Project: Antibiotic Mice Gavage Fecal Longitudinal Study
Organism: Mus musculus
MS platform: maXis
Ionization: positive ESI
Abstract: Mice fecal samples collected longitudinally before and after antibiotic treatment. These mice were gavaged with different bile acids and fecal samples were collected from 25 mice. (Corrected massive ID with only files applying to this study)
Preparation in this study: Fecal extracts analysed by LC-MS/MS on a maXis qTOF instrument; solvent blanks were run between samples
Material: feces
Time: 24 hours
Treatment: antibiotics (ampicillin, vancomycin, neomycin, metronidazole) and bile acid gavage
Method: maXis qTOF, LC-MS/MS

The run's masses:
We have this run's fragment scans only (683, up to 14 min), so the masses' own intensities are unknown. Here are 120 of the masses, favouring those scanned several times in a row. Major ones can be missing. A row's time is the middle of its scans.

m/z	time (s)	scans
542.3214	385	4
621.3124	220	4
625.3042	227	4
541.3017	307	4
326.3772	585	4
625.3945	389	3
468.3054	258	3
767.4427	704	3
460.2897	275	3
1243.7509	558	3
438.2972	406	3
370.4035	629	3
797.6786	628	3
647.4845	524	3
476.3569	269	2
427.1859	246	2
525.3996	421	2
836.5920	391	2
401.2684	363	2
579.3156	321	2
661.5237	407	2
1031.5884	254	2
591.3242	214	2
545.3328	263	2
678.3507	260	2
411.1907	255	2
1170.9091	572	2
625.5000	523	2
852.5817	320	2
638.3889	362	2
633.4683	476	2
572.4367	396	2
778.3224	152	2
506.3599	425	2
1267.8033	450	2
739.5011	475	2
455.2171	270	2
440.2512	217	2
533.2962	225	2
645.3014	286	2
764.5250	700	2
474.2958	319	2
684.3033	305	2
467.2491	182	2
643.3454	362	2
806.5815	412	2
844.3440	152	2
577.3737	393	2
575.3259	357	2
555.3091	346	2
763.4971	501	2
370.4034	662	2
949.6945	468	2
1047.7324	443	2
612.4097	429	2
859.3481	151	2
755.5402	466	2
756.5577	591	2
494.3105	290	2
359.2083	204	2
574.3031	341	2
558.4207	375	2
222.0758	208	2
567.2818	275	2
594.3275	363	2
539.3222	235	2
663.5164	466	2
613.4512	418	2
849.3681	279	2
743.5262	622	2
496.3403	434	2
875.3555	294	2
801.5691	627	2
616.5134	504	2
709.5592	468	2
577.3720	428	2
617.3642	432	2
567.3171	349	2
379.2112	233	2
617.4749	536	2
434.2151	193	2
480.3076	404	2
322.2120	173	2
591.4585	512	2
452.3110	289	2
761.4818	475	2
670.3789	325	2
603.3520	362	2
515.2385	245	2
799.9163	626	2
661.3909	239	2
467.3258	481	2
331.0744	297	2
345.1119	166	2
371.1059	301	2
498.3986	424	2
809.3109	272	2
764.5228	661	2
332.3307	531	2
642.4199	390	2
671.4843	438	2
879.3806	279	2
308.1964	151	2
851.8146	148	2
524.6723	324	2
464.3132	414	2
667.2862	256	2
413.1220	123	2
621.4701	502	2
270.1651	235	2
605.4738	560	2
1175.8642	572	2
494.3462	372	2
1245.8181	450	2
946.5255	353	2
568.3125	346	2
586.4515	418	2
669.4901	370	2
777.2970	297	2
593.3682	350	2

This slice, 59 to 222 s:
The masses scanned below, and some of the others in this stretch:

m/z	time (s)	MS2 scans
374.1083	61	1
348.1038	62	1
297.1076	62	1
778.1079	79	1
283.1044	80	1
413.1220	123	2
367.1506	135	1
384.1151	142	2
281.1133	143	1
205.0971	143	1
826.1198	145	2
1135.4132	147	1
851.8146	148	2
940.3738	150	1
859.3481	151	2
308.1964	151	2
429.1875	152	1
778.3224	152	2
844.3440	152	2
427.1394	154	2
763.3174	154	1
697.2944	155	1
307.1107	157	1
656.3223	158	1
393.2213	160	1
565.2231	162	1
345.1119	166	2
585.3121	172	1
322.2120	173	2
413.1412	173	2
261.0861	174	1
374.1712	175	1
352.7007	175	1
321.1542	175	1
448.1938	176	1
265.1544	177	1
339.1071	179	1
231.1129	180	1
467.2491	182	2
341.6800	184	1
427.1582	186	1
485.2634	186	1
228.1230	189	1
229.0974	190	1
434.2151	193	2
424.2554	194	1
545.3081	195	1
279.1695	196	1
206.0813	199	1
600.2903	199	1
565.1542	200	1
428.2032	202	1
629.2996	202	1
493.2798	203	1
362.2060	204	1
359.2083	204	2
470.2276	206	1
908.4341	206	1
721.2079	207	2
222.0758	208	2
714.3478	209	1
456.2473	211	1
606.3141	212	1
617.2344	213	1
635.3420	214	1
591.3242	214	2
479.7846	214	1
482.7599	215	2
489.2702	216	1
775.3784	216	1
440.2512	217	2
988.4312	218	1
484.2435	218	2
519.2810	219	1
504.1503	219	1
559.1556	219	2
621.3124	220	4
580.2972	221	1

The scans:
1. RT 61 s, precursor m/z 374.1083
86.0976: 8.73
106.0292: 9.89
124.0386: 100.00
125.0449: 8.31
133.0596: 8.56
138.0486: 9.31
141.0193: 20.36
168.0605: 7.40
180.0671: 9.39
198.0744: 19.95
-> Best ion formula, uncertain: C15H20NO10+.
Assigned peaks:
- 106.0292 = C6H4NO+
- 124.0386 = C6H6NO2+
- 125.0449 = C3H9O5+

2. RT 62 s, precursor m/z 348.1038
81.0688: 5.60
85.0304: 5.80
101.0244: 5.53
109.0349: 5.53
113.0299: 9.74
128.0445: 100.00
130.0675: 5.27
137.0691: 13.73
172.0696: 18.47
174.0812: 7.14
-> [M+H]+ of C12H17N3O9; a weak lead is Cc1ncc([N+](=O)[O-])n1CCOC1OC(C(=O)O)C(O)C(O)C1O or something close to it.
Assigned peaks:
- 128.0445 = C4H6N3O2+

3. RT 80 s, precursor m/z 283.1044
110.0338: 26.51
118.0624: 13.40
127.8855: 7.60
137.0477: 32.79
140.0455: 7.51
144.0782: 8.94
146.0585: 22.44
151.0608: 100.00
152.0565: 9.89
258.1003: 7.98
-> Ion C11H15N4O5+, likely [M+H]+ of C11H14N4O5; structure open.
Possible structures for C11H14N4O5 [M+H]+ (probability):
- 1-Methylinosine, Cn1cnc2c(ncn2C2OC(CO)C(O)C2O)c1=O, p=0.14
- other, p=0.86
Assigned peaks:
- 137.0477 = C7H7NO2+•
- 140.0455 = C5H6N3O2+
- 146.0585 = C7H6N4+•
- 151.0608 = C6H7N4O+

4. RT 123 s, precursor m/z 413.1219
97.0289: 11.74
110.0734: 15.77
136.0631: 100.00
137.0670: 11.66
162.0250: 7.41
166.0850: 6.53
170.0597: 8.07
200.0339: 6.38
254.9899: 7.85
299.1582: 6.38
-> Best ion formula, uncertain: C15H21N6O6S+. A better scan would help confirm this.
Assigned peaks:
- 97.0289 = C5H5O2+
- 136.0631 = C7H8N2O+•

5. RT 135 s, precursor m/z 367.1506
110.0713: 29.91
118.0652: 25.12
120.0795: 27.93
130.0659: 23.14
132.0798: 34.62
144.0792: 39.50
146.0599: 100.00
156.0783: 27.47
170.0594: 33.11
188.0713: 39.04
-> [M+H]+ of C17H22N2O7; probably 1-beta-D-Glucopyranosyl-L-tryptophan, NC(Cc1cn(C2OC(CO)C(O)C(O)C2O)c2ccccc12)C(=O)O or a near isomer. Class: Nucleoside and nucleotide analogues.
Possible structures for C17H22N2O7 [M+H]+ (probability):
- 1-beta-D-Glucopyranosyl-L-tryptophan, NC(Cc1cn(C2OC(CO)C(O)C(O)C2O)c2ccccc12)C(=O)O, p=0.33
- Tryptophan 2-C-mannoside, NC(Cc1c(C2OC(CO)C(O)C(O)C2O)[nH]c2ccccc12)C(=O)O, p=0.25
- NC(Cc1c[nH]c2ccccc12)C(=O)OC1C(O)OC(CO)C(O)C1O, p=0.05
- O=C(O)C(Cc1c[nH]c2ccccc12)NC1OC(CO)C(O)C(O)C1O, p=0.03
- other, p=0.34
Assigned peaks:
- 118.0652 = C8H8N+
- 130.0659 = C9H8N+
- 132.0798 = C9H10N+
- 146.0599 = C9H8NO+
- 170.0594 = C11H8NO+
- 188.0713 = C11H10NO2+

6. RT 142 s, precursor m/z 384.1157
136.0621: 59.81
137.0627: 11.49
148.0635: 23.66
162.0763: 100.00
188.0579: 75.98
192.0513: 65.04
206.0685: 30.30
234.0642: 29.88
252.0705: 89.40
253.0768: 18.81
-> Formula C14H17N5O8, ion [M+H]+. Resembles S-N6-succinyladenosine (O=C(O)CC(Nc1ncnc2c1ncn2C1OC(CO)C(O)C1O)C(=O)O) but not peak for peak; possibly an isomer. Class: Nucleosides, nucleotides, and analogues / Purine nucleosides.
Assigned peaks:
- 136.0621 = C5H6N5+
- 148.0635 = C8H8N2O+•
- 162.0763 = C6H12NO4+
- 188.0579 = C10H8N2O2+•
- 192.0513 = C7H6N5O2+
- 206.0685 = C10H10N2O3+•
- 234.0642 = C11H10N2O4+•
- 252.0705 = C8H14NO8+

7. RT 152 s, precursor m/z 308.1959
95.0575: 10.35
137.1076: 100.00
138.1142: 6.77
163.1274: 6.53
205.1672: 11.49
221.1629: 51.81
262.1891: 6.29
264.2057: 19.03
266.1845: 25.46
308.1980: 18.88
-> Ion C16H26N3O3+, likely [M+H]+ of C16H25N3O3; structure open. A better scan would help confirm this.
Assigned peaks:
- 137.1076 = C8H13N2+
- 264.2057 = C15H26N3O+ (CO2 lost)
- 308.1980 = precursor

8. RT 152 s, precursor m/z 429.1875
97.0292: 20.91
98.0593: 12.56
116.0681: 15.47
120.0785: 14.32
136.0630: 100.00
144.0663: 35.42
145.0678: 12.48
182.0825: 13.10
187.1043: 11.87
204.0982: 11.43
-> Best ion formula, uncertain: C20H25N6O5+.
Assigned peaks:
- 97.0292 = C5H5O2+
- 98.0593 = C5H8NO+
- 136.0630 = C7H8N2O+•
- 144.0663 = C6H10NO3+
- 204.0982 = C7H14N3O4+

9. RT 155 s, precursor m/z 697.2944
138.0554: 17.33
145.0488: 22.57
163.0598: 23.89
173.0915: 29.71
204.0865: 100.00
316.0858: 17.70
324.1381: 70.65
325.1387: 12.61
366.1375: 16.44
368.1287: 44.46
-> By mass alone: 173.0915 C7H13N2O3+, 138.0554 C7H8NO2+.

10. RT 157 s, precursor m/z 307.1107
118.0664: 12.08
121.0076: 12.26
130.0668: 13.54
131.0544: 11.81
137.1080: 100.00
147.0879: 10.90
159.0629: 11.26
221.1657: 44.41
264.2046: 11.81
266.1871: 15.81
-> By mass alone: 137.1080 C8H13N2+.

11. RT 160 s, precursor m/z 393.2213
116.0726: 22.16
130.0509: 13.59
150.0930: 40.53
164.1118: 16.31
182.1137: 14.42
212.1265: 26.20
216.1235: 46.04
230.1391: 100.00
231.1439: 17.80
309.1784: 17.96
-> No confident match or formula.

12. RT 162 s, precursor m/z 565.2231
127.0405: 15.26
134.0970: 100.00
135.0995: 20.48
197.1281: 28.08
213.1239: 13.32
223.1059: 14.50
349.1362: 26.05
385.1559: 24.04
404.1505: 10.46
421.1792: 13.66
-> By mass alone: 134.0970 C9H12N+.

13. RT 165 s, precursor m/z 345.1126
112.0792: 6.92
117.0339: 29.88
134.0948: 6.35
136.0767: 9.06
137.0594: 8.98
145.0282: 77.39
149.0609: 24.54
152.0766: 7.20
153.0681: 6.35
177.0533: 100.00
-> Ion C19H18FO5+, likely [M+H]+ of C19H17FO5; structure open.
Possible structures for C19H17FO5 [M+H]+ (probability):
- COc1cc(C=CC(=O)OC(C)C(=O)c2ccc(F)cc2)ccc1O, p=0.27
- other, p=0.73
Assigned peaks:
- 137.0594 = C8H9O2+
- 145.0282 = C9H5O2+
- 149.0609 = C6H10FO3+

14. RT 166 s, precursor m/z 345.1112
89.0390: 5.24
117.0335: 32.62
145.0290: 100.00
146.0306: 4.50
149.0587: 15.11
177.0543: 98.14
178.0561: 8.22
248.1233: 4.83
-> Ion C19H18FO5+, likely [M+H]+ of C19H17FO5; structure open. A better scan would help confirm this.
Possible structures for C19H17FO5 [M+H]+ (probability):
- COc1cc(C=CC(=O)OC(C)C(=O)c2ccc(F)cc2)ccc1O, p=0.19
- other, p=0.81
Assigned peaks:
- 117.0335 = C8H5O+
- 149.0587 = C9H9O2+
- 177.0543 = C10H9O3+

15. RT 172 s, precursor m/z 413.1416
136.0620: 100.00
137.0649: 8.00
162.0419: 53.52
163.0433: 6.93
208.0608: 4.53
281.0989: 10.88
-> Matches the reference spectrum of N6-Threonylcarbamoyladenosine. Formula C15H20N6O8, ion [M+H]+, structure CC(O)C(NC(=O)Nc1ncnc2c1ncn2C1OC(CO)C(O)C1O)C(=O)O. Compound class: Nucleosides, nucleotides, and analogues > Purine nucleosides.
Assigned peaks:
- 136.0620 = C5H6N5+ protonated adenine
- 281.0989 = C10H13N6O4+ (*n1cnc2c(NC(=O)NC(C(=O)O)C(C)O)ncnc21)

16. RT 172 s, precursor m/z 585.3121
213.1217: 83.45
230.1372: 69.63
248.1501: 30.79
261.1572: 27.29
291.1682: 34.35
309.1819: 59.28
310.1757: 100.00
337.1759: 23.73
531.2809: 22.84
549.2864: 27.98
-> Ion C27H45N4O10+, likely [M+H]+ of C27H44N4O10; structure open.
Possible structures for C27H44N4O10 [M+H]+ (probability):
- CC(C)CC(NCC(=O)C(O)C(O)C(O)CO)C(=O)N1CCCC1C(=O)N1CCCC1C(=O)N1CCCC1C(=O)O (in silico), p=0.11
- CCC(C)C(NCC(=O)C(O)C(O)C(O)CO)C(=O)N1CCCC1C(=O)N1CCCC1C(=O)N1CCCC1C(=O)O (in silico), p=0.03
- other, p=0.86
Assigned peaks:
- 248.1501 = C11H22NO5+
- 309.1819 = C16H25N2O4+
- 310.1757 = C15H24N3O4+
- 337.1759 = C17H25N2O5+
- 531.2809 = C27H39N4O7+ (3 H2O lost)

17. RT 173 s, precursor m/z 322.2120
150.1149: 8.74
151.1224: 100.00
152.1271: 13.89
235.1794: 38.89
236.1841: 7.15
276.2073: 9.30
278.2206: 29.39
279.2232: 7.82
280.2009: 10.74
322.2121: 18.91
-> Ion C17H28N3O3+; neutral C17H27N3O3, RDBE 6; structure open.
Assigned peaks:
- 151.1224 = C9H15N2+
- 235.1794 = C14H23N2O+ (C3H5NO2 lost)
- 276.2073 = C16H26N3O+ (CH2O2 lost)
- 280.2009 = C15H26N3O2+ (C2H2O lost)
- 322.2121 = precursor

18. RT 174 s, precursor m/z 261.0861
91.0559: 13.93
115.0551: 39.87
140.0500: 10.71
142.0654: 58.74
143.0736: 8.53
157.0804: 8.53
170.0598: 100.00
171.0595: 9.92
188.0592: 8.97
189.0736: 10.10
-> Ion C13H13N2O4+, likely [M+H]+ of C13H12N2O4; structure open.
Assigned peaks:
- 115.0551 = C9H7+
- 140.0500 = C10H6N+
- 142.0654 = C10H8N+
- 170.0598 = C11H8NO+ (C2H5NO3 lost)

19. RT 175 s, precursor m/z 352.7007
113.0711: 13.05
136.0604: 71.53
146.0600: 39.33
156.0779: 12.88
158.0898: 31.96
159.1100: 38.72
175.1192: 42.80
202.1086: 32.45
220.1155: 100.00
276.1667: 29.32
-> By mass alone: 113.0711 C5H9N2O+.

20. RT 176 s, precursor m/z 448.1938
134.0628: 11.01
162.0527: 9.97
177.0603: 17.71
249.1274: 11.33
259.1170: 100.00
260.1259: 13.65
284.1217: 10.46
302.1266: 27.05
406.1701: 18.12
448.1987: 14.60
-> [M+H]+ of C19H25N7O6; best candidate, uncertain: NC1=NC2NCC(CNc3ccc(C(=O)NC(CCC(=O)O)C(=O)O)cc3)NC2C(=O)N1. Class: Carboxylic acids and derivatives. A better scan would help confirm this.
Possible structures for C19H25N7O6 [M+H]+ (probability):
- NC1=NC2NCC(CNc3ccc(C(=O)NC(CCC(=O)O)C(=O)O)cc3)NC2C(=O)N1, p=0.52
- other, p=0.48
Assigned peaks:
- 259.1170 = C12H19O6+
- 260.1259 = C11H14N7O+
- 284.1217 = C10H16N6O4+•
- 406.1701 = C18H24N5O6+ (CH2N2 lost)
- 448.1987 = precursor

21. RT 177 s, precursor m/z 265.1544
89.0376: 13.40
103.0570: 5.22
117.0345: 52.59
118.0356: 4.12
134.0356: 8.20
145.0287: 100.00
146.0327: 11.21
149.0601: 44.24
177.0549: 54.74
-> [M+H]+ of C14H20N2O3, probably Feruloylputrescine, COc1cc(C=CC(=O)NCCCCN)ccc1O. Class: Cinnamic acids and derivatives.
Possible structures for C14H20N2O3 [M+H]+ (probability):
- Feruloylputrescine, COc1cc(C=CC(=O)NCCCCN)ccc1O, p=0.77
- other, p=0.23
Assigned peaks:
- 89.0376 = C7H5+
- 145.0287 = C9H5O2+
- 149.0601 = C9H9O2+ (*C=Cc1ccc(O)c(OC)c1)
- 177.0549 = C10H9O3+ feruloyl acylium

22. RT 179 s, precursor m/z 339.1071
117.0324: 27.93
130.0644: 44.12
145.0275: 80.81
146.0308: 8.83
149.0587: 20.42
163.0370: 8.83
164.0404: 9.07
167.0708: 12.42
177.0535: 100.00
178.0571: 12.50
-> Ion formula C16H19O8+; adduct and structure open. A better scan would help confirm this.

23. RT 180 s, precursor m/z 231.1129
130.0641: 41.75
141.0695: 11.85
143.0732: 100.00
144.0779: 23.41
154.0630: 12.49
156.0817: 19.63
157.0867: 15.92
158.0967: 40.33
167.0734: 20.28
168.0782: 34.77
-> [M+H]+ of C13H14N2O2; a weak lead is Tetrahydroharman-3-carboxylic acid, CC1NC(C(=O)O)Cc2c1[nH]c1ccccc21 or something close to it. Class: Harmala alkaloids. A better scan would help confirm this.
Possible structures for C13H14N2O2 [M+H]+ (probability):
- Tetrahydroharman-3-carboxylic acid, CC1NC(C(=O)O)Cc2c1[nH]c1ccccc21, p=0.44
- CC1NCC(C(=O)O)c2c1[nH]c1ccccc21, p=0.05
- CC1NC(=O)C(O)Cc2c1[nH]c1ccccc21, p=0.04
- CC1c2c([nH]c3ccccc23)CNC1C(=O)O, p=0.03
- other, p=0.44
Assigned peaks:
- 130.0641 = C9H8N+
- 141.0695 = C11H9+ (C2H6N2O2 lost)
- 143.0732 = C10H9N+•
- 158.0967 = C11H12N+ (C2H3NO2 lost)
- 167.0734 = C12H9N+•

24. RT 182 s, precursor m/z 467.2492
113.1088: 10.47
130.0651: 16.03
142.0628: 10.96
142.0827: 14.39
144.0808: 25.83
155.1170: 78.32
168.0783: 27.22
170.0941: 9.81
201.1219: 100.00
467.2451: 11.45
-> By mass alone: 144.0808 C10H10N+, 130.0651 C9H8N+.

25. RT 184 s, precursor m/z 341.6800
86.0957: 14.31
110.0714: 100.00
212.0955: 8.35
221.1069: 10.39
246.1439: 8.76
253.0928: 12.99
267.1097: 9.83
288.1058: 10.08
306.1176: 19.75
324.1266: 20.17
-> By mass alone: 86.0957 C5H12N+.

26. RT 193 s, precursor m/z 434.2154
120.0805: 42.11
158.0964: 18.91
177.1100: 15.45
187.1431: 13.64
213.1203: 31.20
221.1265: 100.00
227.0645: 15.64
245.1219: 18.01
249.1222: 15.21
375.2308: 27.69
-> By mass alone: 158.0964 C11H12N+, 120.0805 C8H10N+.

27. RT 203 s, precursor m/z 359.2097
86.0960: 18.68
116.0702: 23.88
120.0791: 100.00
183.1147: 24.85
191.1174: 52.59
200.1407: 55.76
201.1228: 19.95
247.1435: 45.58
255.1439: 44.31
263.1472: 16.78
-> By mass alone: 116.0702 C5H10NO2+, 86.0960 C5H12N+.

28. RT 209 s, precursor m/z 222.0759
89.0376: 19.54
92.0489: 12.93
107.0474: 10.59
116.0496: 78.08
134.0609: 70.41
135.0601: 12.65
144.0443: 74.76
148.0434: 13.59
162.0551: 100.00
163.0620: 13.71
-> Ion formula C11H12NO4+; adduct and structure open. Class: Indoles and derivatives.
Assigned peaks:
- 89.0376 = C7H5+
- 92.0489 = C6H6N+
- 116.0496 = C8H6N+
- 134.0609 = C8H8NO+ (C3H4O3 lost)
- 144.0443 = C9H6NO+ (C2H6O3 lost)
- 162.0551 = C9H8NO2+ (C2H4O2 lost)
- 163.0620 = C9H9NO2+•

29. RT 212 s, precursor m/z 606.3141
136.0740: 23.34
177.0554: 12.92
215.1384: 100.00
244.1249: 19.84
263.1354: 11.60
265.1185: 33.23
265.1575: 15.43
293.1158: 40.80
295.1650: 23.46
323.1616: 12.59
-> Not annotated.

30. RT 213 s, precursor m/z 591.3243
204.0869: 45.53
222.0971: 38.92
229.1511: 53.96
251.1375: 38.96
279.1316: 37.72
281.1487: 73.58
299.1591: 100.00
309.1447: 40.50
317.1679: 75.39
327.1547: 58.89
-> Ion C26H47N4O11+, likely [M+H]+ of C26H46N4O11; structure open.
Assigned peaks:
- 204.0869 = C8H14NO5+
- 222.0971 = C8H16NO6+
- 281.1487 = C14H21N2O4+
- 299.1591 = C14H23N2O5+
- 309.1447 = C15H21N2O5+
- 317.1679 = C9H25N4O8+
- 327.1547 = C15H23N2O6+

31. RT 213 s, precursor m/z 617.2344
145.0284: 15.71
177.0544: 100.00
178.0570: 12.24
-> Ion formula C30H37N2O12+; adduct and structure open.
Assigned peaks:
- 145.0284 = C9H5O2+
- 177.0544 = C10H9O3+

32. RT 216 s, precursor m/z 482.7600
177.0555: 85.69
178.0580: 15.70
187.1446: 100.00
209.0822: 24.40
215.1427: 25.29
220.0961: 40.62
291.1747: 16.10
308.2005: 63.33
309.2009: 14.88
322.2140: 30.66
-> Not annotated.

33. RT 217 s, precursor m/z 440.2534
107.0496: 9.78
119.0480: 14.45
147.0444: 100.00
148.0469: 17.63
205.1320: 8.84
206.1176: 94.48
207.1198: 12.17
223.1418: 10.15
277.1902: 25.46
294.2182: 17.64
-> Ion C25H34N3O4+, likely [M+H]+ of C25H33N3O4; structure open. Class: Cinnamic acids and derivatives.
Possible structures for C25H33N3O4 [M+H]+ (probability):
- NCCCCN(CCCNC(=O)CCc1ccc(O)cc1)C(=O)C=Cc1ccc(O)cc1 (in silico), p=0.13
- O=C(C=Cc1ccc(O)cc1)NCCCCNCCCNC(=O)CCc1ccc(O)cc1 (in silico), p=0.09
- other, p=0.78
Assigned peaks:
- 107.0496 = C7H7O+
- 119.0480 = C6H5N3+•
- 147.0444 = C9H7O2+
- 206.1176 = C12H16NO2+
- 277.1902 = C16H25N2O2+
- 294.2182 = C16H28N3O2+

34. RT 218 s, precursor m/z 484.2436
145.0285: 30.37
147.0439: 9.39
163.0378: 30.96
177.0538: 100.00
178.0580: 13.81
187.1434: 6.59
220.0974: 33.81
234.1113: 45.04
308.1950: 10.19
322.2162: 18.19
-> [M+H]+ of C26H33N3O6: Caffeoyl,feruloyl-spermidine, COc1cc(C=CC(=O)NCCCCNCCCNC(=O)C=Cc2ccc(O)c(O)c2)ccc1O, or an isomer much like it.
Possible structures for C26H33N3O6 [M+H]+ (probability):
- Caffeoyl,feruloyl-spermidine, COc1cc(C=CC(=O)NCCCCNCCCNC(=O)C=Cc2ccc(O)c(O)c2)ccc1O, p=0.18
- COc1cc(C=CC(=O)N(CCCCN)CCCNC(=O)C=Cc2ccc(O)c(O)c2)ccc1O (in silico), p=0.03
- other, p=0.79
Assigned peaks:
- 145.0285 = C9H5O2+
- 147.0439 = C9H7O2+
- 163.0378 = C7H5N3O2+•
- 177.0538 = C10H9O3+
- 187.1434 = C9H19N2O2+
- 220.0974 = C12H14NO3+
- 234.1113 = C13H16NO3+
- 308.1950 = C16H26N3O3+
- 322.2162 = C22H28NO+

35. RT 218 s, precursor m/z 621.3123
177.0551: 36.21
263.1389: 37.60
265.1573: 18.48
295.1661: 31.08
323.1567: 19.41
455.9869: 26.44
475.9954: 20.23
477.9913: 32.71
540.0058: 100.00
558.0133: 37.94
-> Best ion formula, uncertain: C30H45N4O10+. This ion alone may not settle the call. Some main peaks are unassigned, so the spectrum may be mixed.

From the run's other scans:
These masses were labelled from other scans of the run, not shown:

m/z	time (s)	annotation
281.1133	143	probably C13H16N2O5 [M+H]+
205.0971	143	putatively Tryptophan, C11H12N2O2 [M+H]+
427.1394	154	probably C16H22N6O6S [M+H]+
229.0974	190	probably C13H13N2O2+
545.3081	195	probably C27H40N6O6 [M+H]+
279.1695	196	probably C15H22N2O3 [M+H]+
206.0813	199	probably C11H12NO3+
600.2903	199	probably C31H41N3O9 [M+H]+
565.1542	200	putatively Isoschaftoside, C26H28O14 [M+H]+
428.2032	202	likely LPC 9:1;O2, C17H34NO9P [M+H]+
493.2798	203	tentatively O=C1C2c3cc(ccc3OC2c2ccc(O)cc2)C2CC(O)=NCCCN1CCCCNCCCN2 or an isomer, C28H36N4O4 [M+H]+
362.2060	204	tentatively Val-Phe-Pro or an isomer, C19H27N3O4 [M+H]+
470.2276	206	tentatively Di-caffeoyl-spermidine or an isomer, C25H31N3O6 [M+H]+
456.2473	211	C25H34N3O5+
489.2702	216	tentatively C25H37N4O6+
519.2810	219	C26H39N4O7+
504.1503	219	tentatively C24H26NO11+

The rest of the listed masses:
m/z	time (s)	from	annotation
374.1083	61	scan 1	tentatively C15H20NO10+
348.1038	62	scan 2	tentatively Cc1ncc([N+](=O)[O-])n1CCOC1OC(C(=O)O)C(O)C(O)C1O or an isomer, C12H17N3O9 [M+H]+
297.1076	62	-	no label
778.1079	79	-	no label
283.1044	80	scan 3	probably C11H14N4O5 [M+H]+
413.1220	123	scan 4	tentatively C15H21N6O6S+
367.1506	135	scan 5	likely 1-beta-D-Glucopyranosyl-L-tryptophan or an isomer, C17H22N2O7 [M+H]+
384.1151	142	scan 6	tentatively S-N6-succinyladenosine or an isomer, C14H17N5O8 [M+H]+
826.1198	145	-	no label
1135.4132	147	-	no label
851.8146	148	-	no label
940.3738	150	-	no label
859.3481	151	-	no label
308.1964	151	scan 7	probably C16H25N3O3 [M+H]+
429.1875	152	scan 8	tentatively C20H25N6O5+
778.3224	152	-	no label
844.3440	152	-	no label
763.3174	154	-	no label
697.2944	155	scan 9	no label
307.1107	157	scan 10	no label
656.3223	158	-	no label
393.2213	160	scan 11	no label
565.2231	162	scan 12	no label
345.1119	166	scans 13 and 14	probably C19H17FO5 [M+H]+
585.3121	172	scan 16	probably C27H44N4O10 [M+H]+
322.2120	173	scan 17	C17H28N3O3+
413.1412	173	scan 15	putatively N6-Threonylcarbamoyladenosine, C15H20N6O8 [M+H]+
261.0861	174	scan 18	probably C13H12N2O4 [M+H]+
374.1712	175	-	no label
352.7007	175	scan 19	no label
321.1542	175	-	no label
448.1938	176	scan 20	tentatively NC1=NC2NCC(CNc3ccc(C(=O)NC(CCC(=O)O)C(=O)O)cc3)NC2C(=O)N1, C19H25N7O6 [M+H]+
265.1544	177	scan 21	likely Feruloylputrescine, C14H20N2O3 [M+H]+
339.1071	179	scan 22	probably C16H19O8+
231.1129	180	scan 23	tentatively Tetrahydroharman-3-carboxylic acid or an isomer, C13H14N2O2 [M+H]+
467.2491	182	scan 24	no label
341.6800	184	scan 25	no label
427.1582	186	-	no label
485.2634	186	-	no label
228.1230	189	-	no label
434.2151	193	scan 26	no label
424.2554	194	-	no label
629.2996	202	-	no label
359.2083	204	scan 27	no label
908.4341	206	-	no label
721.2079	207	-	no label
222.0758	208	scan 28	C11H12NO4+
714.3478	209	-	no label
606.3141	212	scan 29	no label
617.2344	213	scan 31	C30H37N2O12+
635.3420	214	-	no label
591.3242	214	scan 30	probably C26H46N4O11 [M+H]+
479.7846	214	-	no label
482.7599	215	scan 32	no label
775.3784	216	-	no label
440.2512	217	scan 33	probably C25H33N3O4 [M+H]+
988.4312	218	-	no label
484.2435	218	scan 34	Caffeoyl,feruloyl-spermidine or an isomer, C26H33N3O6 [M+H]+
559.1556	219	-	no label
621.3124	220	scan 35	tentatively C30H45N4O10+ (the spectrum may be mixed)
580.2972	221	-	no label